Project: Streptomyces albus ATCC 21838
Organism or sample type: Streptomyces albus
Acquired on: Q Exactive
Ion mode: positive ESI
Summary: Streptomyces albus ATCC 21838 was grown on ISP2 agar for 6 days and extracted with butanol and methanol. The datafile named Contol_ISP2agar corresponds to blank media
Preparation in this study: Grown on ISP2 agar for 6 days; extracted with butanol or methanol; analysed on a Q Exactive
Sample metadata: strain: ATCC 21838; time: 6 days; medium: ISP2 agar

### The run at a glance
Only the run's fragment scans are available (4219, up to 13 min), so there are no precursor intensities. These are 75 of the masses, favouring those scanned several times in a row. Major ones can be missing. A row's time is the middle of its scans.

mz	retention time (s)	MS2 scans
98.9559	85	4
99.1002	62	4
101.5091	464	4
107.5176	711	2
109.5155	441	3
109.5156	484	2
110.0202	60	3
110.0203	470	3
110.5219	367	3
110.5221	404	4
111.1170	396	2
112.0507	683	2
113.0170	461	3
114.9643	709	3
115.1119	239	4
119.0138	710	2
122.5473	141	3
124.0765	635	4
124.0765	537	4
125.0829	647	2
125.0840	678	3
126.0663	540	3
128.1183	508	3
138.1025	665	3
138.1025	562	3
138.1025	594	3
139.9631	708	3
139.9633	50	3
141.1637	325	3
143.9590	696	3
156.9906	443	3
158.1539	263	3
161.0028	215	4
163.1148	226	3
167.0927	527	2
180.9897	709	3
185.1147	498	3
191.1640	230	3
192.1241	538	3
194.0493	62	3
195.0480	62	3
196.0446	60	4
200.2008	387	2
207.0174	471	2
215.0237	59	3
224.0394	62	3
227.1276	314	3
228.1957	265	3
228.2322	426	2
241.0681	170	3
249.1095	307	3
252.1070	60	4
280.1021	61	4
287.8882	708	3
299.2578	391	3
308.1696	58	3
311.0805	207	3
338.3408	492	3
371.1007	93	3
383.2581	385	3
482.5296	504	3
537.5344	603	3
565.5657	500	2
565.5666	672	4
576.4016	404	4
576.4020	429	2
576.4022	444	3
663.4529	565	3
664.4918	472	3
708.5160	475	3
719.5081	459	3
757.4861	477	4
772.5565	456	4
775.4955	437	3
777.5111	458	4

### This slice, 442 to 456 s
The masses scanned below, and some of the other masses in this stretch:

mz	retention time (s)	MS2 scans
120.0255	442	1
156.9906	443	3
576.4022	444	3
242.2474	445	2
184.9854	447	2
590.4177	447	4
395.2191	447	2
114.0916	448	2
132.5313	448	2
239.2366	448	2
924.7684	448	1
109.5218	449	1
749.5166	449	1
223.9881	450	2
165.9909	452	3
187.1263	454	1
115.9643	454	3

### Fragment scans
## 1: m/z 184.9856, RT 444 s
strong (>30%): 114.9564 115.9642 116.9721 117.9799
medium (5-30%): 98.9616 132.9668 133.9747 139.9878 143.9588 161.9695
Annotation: Likely inorganic or metal-containing ion.

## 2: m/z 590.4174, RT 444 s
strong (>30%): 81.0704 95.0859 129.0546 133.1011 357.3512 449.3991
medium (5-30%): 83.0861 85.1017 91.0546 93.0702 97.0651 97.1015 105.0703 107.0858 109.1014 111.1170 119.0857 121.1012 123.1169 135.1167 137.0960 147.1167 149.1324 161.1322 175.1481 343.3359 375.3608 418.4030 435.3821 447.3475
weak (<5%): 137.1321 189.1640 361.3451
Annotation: Tentative composition C31H61NO7P+. Likely class: Glycerophospholipids.
Assigned peaks: 81.0704 C6H9+ | 83.0861 C6H11+ | 85.1017 C6H13+ | 91.0546 C7H7+ | 93.0702 C7H9+ | 95.0859 C7H11+ | 97.0651 C6H9O+ | 97.1015 C7H13+ | 105.0703 C8H9+ | 107.0858 C8H11+ | 109.1014 C8H13+ | 111.1170 C8H15+ | 119.0857 C9H11+ | 121.1012 C9H13+ | 123.1169 C9H15+ | 129.0546 C6H9O3+ | 133.1011 C10H13+ | 135.1167 C10H15+ | 137.0960 C9H13O+ | 137.1321 C10H17+ | 147.1167 C11H15+ | 149.1324 C11H17+ | 161.1322 C12H17+ | 175.1481 C13H19+ | 189.1640 C14H21+ | 343.3359 C25H43+ | 357.3512 C26H45+ | 435.3821 C28H51O3+ | 447.3475 C28H47O4+ | 449.3991 C29H53O3+

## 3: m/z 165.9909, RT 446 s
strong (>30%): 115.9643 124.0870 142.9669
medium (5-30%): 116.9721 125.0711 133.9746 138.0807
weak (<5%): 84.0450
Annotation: No confident match or formula.

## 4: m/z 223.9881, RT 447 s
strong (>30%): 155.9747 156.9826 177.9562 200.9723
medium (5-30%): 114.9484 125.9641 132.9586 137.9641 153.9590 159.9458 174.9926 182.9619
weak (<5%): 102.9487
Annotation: Likely inorganic or metal-containing ion.

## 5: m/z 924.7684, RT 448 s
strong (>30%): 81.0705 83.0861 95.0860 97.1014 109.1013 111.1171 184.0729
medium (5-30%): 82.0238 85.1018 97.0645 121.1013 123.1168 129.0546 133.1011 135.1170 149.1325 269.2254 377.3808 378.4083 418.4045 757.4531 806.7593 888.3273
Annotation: Small ions: 149.1325 C11H17+, 135.1170 C10H15+, 133.1011 C10H13+, 123.1168 C9H15+, 121.1013 C9H13+, 111.1171 C8H15+, 109.1013 C8H13+, 97.1014 C7H13+, 95.0860 C7H11+, 85.1018 C6H13+, 83.0861 C6H11+, 81.0705 C6H9+.

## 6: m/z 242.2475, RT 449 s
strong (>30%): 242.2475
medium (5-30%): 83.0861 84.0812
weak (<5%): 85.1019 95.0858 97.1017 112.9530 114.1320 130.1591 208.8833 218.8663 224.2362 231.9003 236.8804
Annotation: Likely formula C15H31NO ([M+H]+, ion C15H32NO+).
Assigned peaks: 83.0861 C6H11+ | 84.0812 C5H10N+ | 85.1019 C6H13+ | 95.0858 C7H11+ | 97.1017 C7H13+ | 130.1591 C8H20N+ | 242.2475 C15H32NO+ precursor
Structure candidates for C15H31NO [M+H]+, most likely first: 9% octapinol, CCCC(CCC)CC1CCN(CCO)CC1 | 5% CCCCCCCCCCC=CCC(O)CN (in silico) | 86% other

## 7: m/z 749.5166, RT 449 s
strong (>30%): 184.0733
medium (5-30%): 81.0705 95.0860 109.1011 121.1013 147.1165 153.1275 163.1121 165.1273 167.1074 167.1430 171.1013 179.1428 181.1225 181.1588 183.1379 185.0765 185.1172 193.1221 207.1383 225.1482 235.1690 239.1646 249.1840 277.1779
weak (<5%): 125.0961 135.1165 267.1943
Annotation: Small ions: 167.1074 C10H15O2+, 163.1121 C11H15O+, 147.1165 C11H15+, 121.1013 C9H13+, 109.1011 C8H13+, 95.0860 C7H11+, 81.0705 C6H9+.

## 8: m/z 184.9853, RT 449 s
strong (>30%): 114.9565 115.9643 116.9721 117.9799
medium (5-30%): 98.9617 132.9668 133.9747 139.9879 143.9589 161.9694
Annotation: Likely inorganic or metal-containing ion.

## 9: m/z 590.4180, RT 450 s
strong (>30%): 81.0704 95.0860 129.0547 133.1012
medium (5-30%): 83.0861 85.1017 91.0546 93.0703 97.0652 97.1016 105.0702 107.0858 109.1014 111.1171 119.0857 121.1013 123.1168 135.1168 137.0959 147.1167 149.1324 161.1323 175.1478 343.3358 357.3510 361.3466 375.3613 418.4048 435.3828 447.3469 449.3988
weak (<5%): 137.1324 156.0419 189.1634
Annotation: Tentative composition C31H61NO7P+. Likely class: Glycerophospholipids.
Assigned peaks: 81.0704 C6H9+ | 83.0861 C6H11+ | 85.1017 C6H13+ | 91.0546 C7H7+ | 93.0703 C7H9+ | 95.0860 C7H11+ | 97.0652 C6H9O+ | 97.1016 C7H13+ | 105.0702 C8H9+ | 107.0858 C8H11+ | 109.1014 C8H13+ | 111.1171 C8H15+ | 119.0857 C9H11+ | 121.1013 C9H13+ | 123.1168 C9H15+ | 129.0547 C6H9O3+ | 133.1012 C10H13+ | 135.1168 C10H15+ | 137.0959 C9H13O+ | 137.1324 C10H17+ | 147.1167 C11H15+ | 149.1324 C11H17+ | 156.0419 C3H11NO4P+ | 161.1323 C12H17+ | 175.1478 C13H19+ | 189.1634 C14H21+ | 343.3358 C25H43+ | 357.3510 C26H45+ | 361.3466 C25H45O+ | 375.3613 C26H47O+ | 418.4048 C28H52NO+ | 435.3828 C28H51O3+ | 447.3469 C28H47O4+ | 449.3988 C29H53O3+

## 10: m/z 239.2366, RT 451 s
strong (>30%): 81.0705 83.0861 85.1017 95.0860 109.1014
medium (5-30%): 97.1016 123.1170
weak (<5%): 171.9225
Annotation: Ion formula C16H31O+; adduct and structure open. Likely class: Fatty Acyls.
Assigned peaks: 81.0705 C6H9+ | 83.0861 C6H11+ | 85.1017 C6H13+ | 95.0860 C7H11+ | 97.1016 C7H13+ | 109.1014 C8H13+ | 123.1170 C9H15+

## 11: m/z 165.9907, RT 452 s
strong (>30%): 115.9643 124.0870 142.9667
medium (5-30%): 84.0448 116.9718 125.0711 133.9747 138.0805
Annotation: Not annotated.

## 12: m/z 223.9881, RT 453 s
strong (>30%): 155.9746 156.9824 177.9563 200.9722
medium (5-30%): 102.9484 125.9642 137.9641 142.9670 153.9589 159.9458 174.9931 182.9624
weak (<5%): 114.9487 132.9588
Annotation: Likely inorganic or metal-containing ion.

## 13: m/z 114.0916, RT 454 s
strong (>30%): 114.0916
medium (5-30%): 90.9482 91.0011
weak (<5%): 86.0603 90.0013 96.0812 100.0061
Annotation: Likely formula C6H11NO ([M+H]+, ion C6H12NO+).

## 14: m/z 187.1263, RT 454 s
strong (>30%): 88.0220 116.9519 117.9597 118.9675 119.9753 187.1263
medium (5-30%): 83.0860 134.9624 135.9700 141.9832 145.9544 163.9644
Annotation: Tentative composition C9H19N2S+. Much of the strong signal is not assigned to this ion.

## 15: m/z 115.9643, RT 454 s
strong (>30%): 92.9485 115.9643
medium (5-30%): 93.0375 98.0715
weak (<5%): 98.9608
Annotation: Likely inorganic or metal-containing ion.

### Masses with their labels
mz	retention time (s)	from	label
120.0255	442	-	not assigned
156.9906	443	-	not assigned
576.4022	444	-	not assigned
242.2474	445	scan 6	probably C15H31NO [M+H]+
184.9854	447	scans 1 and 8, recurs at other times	probably an inorganic or metal-containing ion (perhaps background, or a peak's tail)
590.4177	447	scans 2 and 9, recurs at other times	tentatively C31H61NO7P+ (perhaps background, or a peak's tail)
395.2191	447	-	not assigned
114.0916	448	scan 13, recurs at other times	probably C6H11NO [M+H]+ (perhaps background, or a peak's tail)
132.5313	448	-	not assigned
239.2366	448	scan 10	C16H31O+
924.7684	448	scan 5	not assigned
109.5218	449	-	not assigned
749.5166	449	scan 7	not assigned
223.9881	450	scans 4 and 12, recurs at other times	probably an inorganic or metal-containing ion (perhaps background, or a peak's tail)
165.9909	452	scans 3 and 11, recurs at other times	not assigned (perhaps background, or a peak's tail)
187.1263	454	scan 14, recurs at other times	tentatively C9H19N2S+ (the spectrum may be mixed) (perhaps background, or a peak's tail)
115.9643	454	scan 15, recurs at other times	probably an inorganic or metal-containing ion (perhaps background, or a peak's tail)